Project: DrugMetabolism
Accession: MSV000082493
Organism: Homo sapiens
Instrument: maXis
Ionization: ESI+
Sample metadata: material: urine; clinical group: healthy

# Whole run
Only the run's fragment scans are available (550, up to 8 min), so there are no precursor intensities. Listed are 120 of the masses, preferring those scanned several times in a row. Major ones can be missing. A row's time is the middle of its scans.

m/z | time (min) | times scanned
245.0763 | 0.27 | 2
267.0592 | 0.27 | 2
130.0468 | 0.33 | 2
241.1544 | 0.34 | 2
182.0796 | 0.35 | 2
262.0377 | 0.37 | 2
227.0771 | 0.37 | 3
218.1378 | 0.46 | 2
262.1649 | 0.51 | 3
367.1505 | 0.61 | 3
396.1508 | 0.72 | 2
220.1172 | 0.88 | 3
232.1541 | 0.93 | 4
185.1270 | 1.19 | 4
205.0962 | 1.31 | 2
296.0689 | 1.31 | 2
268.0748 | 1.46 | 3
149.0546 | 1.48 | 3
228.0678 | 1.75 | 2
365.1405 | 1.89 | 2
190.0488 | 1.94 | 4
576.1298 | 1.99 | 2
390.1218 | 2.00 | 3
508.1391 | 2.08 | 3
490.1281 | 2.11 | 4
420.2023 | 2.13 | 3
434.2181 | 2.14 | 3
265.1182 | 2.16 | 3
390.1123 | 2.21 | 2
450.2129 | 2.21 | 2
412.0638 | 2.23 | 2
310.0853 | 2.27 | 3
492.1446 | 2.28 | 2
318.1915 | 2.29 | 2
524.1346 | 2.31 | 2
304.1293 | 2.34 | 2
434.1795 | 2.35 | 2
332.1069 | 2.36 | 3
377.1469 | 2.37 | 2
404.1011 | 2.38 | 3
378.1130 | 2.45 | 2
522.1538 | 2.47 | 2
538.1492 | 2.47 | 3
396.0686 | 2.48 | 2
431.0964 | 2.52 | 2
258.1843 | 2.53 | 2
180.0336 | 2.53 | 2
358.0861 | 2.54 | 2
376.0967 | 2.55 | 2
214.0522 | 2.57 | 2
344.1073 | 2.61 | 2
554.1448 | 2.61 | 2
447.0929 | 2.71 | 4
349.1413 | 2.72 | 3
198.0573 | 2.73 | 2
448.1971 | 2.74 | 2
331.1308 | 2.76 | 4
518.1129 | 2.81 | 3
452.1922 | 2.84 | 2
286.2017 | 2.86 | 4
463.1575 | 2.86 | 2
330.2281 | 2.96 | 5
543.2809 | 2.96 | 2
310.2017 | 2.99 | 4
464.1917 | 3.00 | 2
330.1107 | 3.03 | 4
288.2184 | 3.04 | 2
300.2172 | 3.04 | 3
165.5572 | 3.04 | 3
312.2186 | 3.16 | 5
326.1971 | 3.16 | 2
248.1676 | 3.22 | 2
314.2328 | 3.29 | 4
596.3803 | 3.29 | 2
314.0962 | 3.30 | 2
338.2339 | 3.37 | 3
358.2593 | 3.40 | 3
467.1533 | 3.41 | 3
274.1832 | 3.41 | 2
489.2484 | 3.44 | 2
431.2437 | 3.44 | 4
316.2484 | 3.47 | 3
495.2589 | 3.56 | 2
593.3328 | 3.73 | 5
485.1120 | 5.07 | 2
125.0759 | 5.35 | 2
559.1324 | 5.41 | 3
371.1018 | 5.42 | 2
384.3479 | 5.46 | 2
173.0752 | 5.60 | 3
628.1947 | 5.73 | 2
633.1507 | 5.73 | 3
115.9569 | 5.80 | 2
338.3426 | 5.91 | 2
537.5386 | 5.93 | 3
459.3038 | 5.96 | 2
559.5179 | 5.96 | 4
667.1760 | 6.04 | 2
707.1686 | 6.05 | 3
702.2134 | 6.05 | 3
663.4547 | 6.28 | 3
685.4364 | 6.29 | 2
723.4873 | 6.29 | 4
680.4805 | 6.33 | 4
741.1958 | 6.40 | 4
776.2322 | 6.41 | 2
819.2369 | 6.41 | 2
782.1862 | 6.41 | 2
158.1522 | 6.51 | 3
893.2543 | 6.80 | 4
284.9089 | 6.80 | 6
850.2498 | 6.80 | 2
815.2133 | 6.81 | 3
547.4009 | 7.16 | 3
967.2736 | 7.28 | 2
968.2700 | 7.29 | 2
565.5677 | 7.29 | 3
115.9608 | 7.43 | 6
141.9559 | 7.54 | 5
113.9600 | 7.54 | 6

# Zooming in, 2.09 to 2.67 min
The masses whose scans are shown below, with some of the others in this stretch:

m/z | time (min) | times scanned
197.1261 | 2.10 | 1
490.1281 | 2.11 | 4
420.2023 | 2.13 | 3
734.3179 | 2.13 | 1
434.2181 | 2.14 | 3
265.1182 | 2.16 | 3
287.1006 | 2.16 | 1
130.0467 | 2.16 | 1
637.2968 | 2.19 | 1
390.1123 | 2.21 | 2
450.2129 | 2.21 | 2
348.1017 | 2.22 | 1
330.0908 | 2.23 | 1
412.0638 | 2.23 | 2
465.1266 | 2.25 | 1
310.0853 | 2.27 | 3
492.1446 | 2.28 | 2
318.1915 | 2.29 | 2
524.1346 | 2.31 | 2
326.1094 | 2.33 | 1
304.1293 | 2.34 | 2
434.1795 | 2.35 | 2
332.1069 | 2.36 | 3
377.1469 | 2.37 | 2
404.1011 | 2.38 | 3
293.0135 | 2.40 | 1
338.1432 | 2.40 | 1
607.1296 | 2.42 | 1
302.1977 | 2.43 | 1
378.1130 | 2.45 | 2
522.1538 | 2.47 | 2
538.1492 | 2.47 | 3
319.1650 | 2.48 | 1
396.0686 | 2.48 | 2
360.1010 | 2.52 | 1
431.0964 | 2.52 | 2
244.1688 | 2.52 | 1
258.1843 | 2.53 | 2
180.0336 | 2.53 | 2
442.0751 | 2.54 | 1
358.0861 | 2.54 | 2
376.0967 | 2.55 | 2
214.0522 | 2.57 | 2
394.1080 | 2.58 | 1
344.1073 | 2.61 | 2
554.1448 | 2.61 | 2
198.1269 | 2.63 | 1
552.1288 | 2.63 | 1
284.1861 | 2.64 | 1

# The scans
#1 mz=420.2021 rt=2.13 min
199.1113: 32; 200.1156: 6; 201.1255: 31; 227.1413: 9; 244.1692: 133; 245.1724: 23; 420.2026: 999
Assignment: [M+H]+ of C22H29NO7; a weak lead is O=C(O)C1OC(Oc2ccc3c(c2)C24CCCCC2C(C3)NCC4)C(O)C(O)C1O or something close to it. Confidence 0.68.
Fragment ions:
  199.1113: C14H15O+
  201.1255: C14H17O+
  227.1413: C16H19O+ loss of C6H11NO6
  244.1692: C16H22NO+ loss of C6H8O6
  420.2026: C22H30NO7+ (precursor)

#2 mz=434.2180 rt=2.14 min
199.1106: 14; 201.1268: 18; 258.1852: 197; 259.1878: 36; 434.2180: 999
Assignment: [M+H]+ of C23H31NO7; a weak lead is dextrorphan O-glucuronide, CN1CCC23CCCCC2C1Cc1ccc(OC2OC(C(=O)O)C(O)C(O)C2O)cc13 or something close to it. Confidence 0.68. Class: Morphinans.
Fragment ions:
  199.1106: C14H15O+
  201.1268: C14H17O+
  258.1852: C17H24NO+ loss of C6H8O6
  434.2180: C23H32NO7+ (precursor)

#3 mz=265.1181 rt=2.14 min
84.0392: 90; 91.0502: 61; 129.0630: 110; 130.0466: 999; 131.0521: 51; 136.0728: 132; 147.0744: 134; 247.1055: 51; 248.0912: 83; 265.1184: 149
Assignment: Putatively Phenylacetylglutamine (C13H16N2O4, [M+H]+): C(CCC(=N)O)(N=C(O)Cc1ccccc1)C(=O)O. Class: Carboxylic acids and derivatives.
Fragment ions:
  91.0502: C2H7N2O2+ loss of C11H10O2
  147.0744: C5H11N2O3+ loss of C8H6O
  247.1055: C13H15N2O3+ loss of H2O
  248.0912: C13H14NO4+ loss of NH3
  265.1184: C13H17N2O4+ (precursor)

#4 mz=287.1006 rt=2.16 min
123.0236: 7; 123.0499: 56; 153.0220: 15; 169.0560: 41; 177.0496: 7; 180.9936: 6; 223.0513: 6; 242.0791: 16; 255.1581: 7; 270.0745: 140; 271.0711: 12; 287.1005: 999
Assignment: Comes out with scan 3, and the two masses fit one molecule, C13H16N2O4, as [M+H]+ there and [M+Na]+ here. [M+Na]+ of C13H16N2O4; a weak lead is Phenylacetylglutamine, NC(=O)CCC(NC(=O)Cc1ccccc1)C(=O)O or something close to it. Confidence 0.52. Class: Carboxylic acids and derivatives. A better scan would help confirm this.
Fragment ions:
  169.0560: C5H10N2NaO3+ loss of C8H6O
  177.0496: C8H10NaO3+ loss of C5H6N2O
  242.0791: C12H13NNaO3+ loss of CH3NO
  270.0745: C13H13NNaO4+ loss of NH3
  287.1005: C13H16N2NaO4+ (precursor)
Chance of each structure for C13H16N2O4 [M+Na]+:
  Phenylacetylglutamine, NC(=O)CCC(NC(=O)Cc1ccccc1)C(=O)O: 0.26
  something else: 0.74

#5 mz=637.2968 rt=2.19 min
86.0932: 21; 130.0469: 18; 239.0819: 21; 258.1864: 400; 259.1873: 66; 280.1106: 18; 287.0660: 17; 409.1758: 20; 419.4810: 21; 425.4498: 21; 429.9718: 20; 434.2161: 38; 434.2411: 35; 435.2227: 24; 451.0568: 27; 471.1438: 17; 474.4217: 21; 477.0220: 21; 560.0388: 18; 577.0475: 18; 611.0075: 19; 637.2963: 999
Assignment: Ion C31H45N2O12+, likely [M+H]+ of C31H44N2O12; structure open. Confidence 0.91. Class: Morphinans. A better scan would help confirm this.
Fragment ions:
  258.1864: C17H24NO+
  280.1106: C21H14N+
  409.1758: C16H29N2O10+
  434.2161: C23H32NO7+
  435.2227: C20H35O10+
  471.1438: C21H27O12+ loss of C10H18N2
  637.2963: C31H45N2O12+ (precursor)

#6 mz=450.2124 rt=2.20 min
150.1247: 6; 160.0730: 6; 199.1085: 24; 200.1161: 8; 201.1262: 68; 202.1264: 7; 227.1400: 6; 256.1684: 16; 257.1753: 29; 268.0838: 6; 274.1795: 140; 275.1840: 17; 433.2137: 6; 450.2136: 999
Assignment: Ion C23H32NO8+, likely [M+H]+ of C23H31NO8; structure open. Confidence 0.82.
Fragment ions:
  201.1262: C14H17O+
  227.1400: C16H19O+
  256.1684: C17H22NO+ loss of C6H10O7
  257.1753: C14H25O4+ loss of C9H7NO4
  274.1795: C17H24NO2+ loss of C6H8O6
  450.2136: C23H32NO8+ (precursor)
Chance of each structure for C23H31NO8 [M+H]+:
  C[N+]1([O-])CCC23CCCCC2C1Cc1ccc(OC2OC(C(=O)O)C(O)C(O)C2O)cc13 (in silico): 0.11
  CN1CCC23CCCCC2C1C(O)c1ccc(OC2OC(C(=O)O)C(O)C(O)C2O)cc13: 0.11
  something else: 0.78

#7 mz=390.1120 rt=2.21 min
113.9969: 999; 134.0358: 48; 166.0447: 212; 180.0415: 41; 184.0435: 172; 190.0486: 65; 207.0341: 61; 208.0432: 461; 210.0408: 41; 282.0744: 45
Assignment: Composition C18H20N3O5S+; not identified further.

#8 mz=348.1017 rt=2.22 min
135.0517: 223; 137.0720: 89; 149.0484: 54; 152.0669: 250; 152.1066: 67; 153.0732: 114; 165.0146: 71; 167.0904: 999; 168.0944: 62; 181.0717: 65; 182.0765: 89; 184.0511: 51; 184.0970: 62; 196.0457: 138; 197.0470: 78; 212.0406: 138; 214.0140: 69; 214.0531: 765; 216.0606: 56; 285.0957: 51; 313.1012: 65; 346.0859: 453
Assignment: Ion C16H18N3O4S+, likely [M+H]+ of C16H17N3O4S; structure open. Confidence 0.96. Class: Benzimidazoles.
Fragment ions:
  152.0669: C3H10N3O4+ loss of C13H8S
  152.1066: C9H14NO+ loss of C7H4N2O3S
  184.0970: C9H14NO3+ loss of C7H4N2OS
  214.0531: C9H12NO3S+ loss of C7H6N2O
Chance of each structure for C16H17N3O4S [M+H]+:
  COc1c(CO)cnc(CS(=O)c2nc3ccc(O)cc3[nH]2)c1C (in silico): 0.12
  something else: 0.88

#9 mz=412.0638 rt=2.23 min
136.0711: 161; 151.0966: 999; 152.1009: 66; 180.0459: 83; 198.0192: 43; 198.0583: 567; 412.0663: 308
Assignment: Ion C16H18N3O6S2+, likely [M+H]+ of C16H17N3O6S2; structure open.

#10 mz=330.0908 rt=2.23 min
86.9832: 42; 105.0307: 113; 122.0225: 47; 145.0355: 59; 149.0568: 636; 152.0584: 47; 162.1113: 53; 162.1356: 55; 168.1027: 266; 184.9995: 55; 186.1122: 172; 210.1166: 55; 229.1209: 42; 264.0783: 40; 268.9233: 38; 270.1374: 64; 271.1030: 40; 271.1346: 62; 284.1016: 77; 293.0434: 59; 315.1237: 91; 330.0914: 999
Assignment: Composition C16H16N3O3S+; not identified further. Another ion of the same compound would help confirm this. Confidence 0.96.
Fragment ions:
  122.0225: C6H4NO2+
  184.9995: C6H5N2O3S+ loss of C10H11N
  284.1016: C15H14N3O3+ loss of CH2S
  330.0914: C16H16N3O3S+ (precursor)

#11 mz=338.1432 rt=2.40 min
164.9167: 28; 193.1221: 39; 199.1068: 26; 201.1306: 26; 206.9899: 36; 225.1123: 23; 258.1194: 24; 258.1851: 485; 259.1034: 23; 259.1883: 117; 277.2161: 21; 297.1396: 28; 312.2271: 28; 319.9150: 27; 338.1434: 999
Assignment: Ion C17H24NO4S+, likely [M+H]+ of C17H23NO4S; structure open. Confidence 0.95.
Fragment ions:
  193.1221: C12H17O2+ loss of C5H7NO2S
  201.1306: C11H21OS+ loss of C6H3NO3
  258.1851: C17H24NO+ loss of SO3
  338.1434: C17H24NO4S+ (precursor)
Chance of each structure for C17H23NO4S [M+H]+:
  CN1CCC23CCCCC2C1Cc1ccc(OS(=O)(=O)O)cc13 (in silico): 0.15
  something else: 0.85

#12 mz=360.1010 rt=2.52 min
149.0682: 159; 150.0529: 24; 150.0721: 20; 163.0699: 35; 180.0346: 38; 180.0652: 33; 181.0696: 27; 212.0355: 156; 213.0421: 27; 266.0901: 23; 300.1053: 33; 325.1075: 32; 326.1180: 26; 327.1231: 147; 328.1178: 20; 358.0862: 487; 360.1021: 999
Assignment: [M+H]+ of C17H17N3O4S; best candidate, uncertain: Omeprazole sulfide 5-carboxylic acid, COc1ccc2nc(SCc3ncc(C(=O)O)c(OC)c3C)[nH]c2c1.

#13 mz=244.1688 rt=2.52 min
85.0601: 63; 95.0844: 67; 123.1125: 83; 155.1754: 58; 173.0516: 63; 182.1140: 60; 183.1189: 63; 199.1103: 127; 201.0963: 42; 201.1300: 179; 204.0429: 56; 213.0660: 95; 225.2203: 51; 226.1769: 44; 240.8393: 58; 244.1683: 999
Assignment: Composition C16H22NO+; not identified further. A better scan would help confirm this.

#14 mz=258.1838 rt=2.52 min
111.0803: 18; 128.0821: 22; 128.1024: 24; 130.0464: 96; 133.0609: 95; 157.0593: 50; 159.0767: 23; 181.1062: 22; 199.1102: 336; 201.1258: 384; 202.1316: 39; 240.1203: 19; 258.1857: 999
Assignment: Composition C17H24NO+; not identified further. Confidence 0.94. Class: Morphinans. A better scan would help confirm this.
Fragment ions:
  111.0803: C7H11O+ loss of C10H13N
  199.1102: C14H15O+ loss of C3H9N
  201.1258: C14H17O+ loss of C3H7N
  258.1857: C17H24NO+ (precursor)

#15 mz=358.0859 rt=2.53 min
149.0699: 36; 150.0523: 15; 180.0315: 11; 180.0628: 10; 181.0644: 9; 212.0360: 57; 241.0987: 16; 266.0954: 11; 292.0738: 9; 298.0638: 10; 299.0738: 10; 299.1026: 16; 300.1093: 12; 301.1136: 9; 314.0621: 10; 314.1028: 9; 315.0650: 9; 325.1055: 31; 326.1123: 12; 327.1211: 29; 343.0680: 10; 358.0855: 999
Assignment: Best ion formula, uncertain: C17H16N3O4S+. A better scan would help confirm this. Confidence 0.66.
Fragment ions:
  149.0699: C8H9N2O+
  180.0315: C5H10NO4S+ loss of C12H6N2
  180.0628: C9H10NO3+ loss of C8H6N2OS
  212.0360: C9H10NO3S+ loss of C8H6N2O
  292.0738: C13H14N3O3S+ loss of C4H2O
  298.0638: C15H12N3O2S+ loss of C2H4O2
  299.1026: C16H15N2O4+ loss of CHNS
  326.1123: C17H16N3O4+ loss of S
  358.0855: C17H16N3O4S+ (precursor)

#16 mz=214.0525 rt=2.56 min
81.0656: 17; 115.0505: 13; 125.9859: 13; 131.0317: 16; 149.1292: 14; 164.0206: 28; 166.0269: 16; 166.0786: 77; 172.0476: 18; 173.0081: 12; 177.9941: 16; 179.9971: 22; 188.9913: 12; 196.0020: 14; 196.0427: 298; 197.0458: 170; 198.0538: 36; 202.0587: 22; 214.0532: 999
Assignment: Ion C9H12NO3S+, likely [M+H]+ of C9H11NO3S; structure open. A better scan would help confirm this. Confidence 0.87.
Fragment ions:
  196.0427: C9H10NO2S+ loss of H2O
  214.0532: C9H12NO3S+ (precursor)
Chance of each structure for C9H11NO3S [M+H]+:
  COc1cc2c(cc1OC)S(=O)CN2 (in silico): 0.17
  something else: 0.83

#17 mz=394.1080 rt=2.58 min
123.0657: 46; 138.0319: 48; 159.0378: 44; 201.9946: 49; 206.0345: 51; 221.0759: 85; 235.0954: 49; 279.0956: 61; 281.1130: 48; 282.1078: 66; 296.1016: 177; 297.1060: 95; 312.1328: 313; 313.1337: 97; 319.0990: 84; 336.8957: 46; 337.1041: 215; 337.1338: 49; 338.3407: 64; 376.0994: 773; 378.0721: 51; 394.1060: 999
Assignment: Best ion formula, uncertain: C17H20N3O6S+. Another ion of the same compound would help confirm this.

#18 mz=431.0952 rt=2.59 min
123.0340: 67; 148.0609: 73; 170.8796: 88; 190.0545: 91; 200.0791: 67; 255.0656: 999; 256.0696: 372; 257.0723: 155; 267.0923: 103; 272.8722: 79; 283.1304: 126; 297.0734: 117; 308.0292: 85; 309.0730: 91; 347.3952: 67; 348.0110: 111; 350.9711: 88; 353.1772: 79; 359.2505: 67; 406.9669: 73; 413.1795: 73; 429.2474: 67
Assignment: Ion C21H19O10+, likely [M+H]+ of C21H18O10; structure open. Confidence 0.76. Class: Isoflavonoids. A better scan would help confirm this.
Fragment ions:
  255.0656: C15H11O4+ loss of C6H8O6
  297.0734: C17H13O5+ loss of C4H6O5
  309.0730: C18H13O5+ loss of C3H6O5
Chance of each structure for C21H18O10 [M+H]+:
  daidzein-7-o-glucuronide, O=C(O)C1OC(Oc2ccc3c(=O)c(-c4ccc(O)cc4)coc3c2)C(O)C(O)C1O: 0.39
  Daidzein 4'-O-glucuronide, O=C(O)C1OC(Oc2ccc(-c3coc4cc(O)ccc4c3=O)cc2)C(O)C(O)C1O: 0.05
  something else: 0.56

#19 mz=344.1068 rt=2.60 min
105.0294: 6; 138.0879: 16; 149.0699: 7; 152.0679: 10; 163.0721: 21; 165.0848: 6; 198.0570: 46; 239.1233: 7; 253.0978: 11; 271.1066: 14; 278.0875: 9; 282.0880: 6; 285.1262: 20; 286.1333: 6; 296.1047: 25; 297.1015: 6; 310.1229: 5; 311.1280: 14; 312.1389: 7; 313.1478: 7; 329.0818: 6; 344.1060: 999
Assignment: Best ion formula, uncertain: C17H18N3O3S+.

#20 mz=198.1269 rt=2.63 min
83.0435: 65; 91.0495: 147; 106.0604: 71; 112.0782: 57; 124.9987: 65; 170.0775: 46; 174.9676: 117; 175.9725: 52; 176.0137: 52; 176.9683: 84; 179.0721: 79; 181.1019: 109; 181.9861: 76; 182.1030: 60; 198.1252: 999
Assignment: Best ion formula, uncertain: C14H16N+.

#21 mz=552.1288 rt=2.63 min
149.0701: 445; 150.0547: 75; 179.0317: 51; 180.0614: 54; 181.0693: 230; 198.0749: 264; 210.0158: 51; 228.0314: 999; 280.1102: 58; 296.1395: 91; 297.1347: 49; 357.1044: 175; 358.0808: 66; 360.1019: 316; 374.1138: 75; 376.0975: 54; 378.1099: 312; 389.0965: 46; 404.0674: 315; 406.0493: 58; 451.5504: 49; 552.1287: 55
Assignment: Best ion formula, uncertain: C23H26N3O11S+. Confidence 0.60. Class: Benzimidazoles.
Fragment ions:
  149.0701: C8H9N2O+
  150.0547: C8H8NO2+
  180.0614: C4H10N3O5+
  181.0693: C6H13O6+
  198.0749: C9H12NO4+
  228.0314: C9H10NO4S+
  552.1287: C23H26N3O11S+ (precursor)
Chance of each structure for C23H25N3O11S [M+H]+:
  COc1ccc2nc(S(=O)Cc3ncc(C(=O)O)c(OC)c3C)n(C3OC(C(=O)O)C(O)C(O)C3O)c2c1 (in silico): 0.14
  something else: 0.86

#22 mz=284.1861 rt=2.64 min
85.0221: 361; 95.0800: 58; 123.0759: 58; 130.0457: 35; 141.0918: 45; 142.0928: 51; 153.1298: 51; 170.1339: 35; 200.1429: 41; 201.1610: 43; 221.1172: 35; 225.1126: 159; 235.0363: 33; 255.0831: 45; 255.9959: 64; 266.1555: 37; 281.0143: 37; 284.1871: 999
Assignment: Best ion formula, uncertain: C15H26NO4+. A better scan would help confirm this.

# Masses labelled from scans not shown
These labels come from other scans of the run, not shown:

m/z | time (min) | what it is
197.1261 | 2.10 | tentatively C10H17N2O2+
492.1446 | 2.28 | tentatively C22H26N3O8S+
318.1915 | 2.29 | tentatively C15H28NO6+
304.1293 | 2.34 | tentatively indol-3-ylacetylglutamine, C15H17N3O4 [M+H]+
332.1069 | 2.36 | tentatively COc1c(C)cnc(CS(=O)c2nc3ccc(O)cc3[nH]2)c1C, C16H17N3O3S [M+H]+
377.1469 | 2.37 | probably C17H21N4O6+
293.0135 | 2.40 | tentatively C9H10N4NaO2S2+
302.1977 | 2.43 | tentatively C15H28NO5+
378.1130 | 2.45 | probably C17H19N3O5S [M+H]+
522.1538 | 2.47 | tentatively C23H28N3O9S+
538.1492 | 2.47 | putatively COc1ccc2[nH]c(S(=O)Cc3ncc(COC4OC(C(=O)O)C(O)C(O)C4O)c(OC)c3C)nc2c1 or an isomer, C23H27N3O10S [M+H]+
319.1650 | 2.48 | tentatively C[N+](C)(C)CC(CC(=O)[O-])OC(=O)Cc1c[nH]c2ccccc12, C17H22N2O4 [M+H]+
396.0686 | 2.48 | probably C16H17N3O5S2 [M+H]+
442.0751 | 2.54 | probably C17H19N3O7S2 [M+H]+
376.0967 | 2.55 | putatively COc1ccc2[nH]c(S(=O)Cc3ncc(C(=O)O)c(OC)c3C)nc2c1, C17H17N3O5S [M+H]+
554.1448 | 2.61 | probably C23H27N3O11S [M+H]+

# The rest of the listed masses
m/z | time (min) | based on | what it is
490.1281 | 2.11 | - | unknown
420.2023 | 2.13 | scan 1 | tentatively O=C(O)C1OC(Oc2ccc3c(c2)C24CCCCC2C(C3)NCC4)C(O)C(O)C1O or an isomer, C22H29NO7 [M+H]+
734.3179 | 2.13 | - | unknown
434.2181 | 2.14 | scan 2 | tentatively dextrorphan O-glucuronide or an isomer, C23H31NO7 [M+H]+
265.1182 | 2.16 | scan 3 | putatively Phenylacetylglutamine, C13H16N2O4 [M+H]+
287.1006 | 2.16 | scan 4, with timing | probably [M+Na]+ of the molecule that gives 265.1182 (putatively Phenylacetylglutamine)
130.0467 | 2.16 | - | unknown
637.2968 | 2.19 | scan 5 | probably C31H44N2O12 [M+H]+
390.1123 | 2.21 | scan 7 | probably C18H20N3O5S+
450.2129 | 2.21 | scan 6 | probably C23H31NO8 [M+H]+
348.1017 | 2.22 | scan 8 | probably C16H17N3O4S [M+H]+
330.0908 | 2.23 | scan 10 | probably C16H16N3O3S+
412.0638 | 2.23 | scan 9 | probably C16H17N3O6S2 [M+H]+
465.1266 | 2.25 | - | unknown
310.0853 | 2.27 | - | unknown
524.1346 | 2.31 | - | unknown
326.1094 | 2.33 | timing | probably [M+Na]+ of the molecule that gives 304.1293 (tentatively indol-3-ylacetylglutamine)
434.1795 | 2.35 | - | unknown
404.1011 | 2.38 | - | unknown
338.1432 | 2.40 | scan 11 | probably C17H23NO4S [M+H]+
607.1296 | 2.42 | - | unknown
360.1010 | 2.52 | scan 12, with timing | tentatively Omeprazole sulfide 5-carboxylic acid, C17H17N3O4S [M+H]+, though it may just be [M+H-H2O]+ of the molecule that gives 378.1130 (C17H19N3O5S)
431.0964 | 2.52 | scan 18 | probably C21H18O10 [M+H]+
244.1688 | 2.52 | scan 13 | probably C16H22NO+
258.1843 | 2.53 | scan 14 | probably C17H24NO+
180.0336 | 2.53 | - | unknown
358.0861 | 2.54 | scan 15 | tentatively C17H16N3O4S+
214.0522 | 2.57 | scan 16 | probably C9H11NO3S [M+H]+
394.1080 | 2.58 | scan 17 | tentatively C17H20N3O6S+
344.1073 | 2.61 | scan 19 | tentatively C17H18N3O3S+
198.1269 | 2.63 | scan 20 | tentatively C14H16N+
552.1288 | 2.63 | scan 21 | tentatively C23H26N3O11S+
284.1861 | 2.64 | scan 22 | tentatively C15H26NO4+

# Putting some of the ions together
- At 2.16 min, 2 masses probably come from one molecule, putatively Phenylacetylglutamine (C13H16N2O4): 265.1182 [M+H]+ and 287.1006 [M+Na]+.
- At 2.34 min, 2 masses probably come from one molecule, tentatively indol-3-ylacetylglutamine (C15H17N3O4): 304.1293 [M+H]+ and 326.1094 [M+Na]+.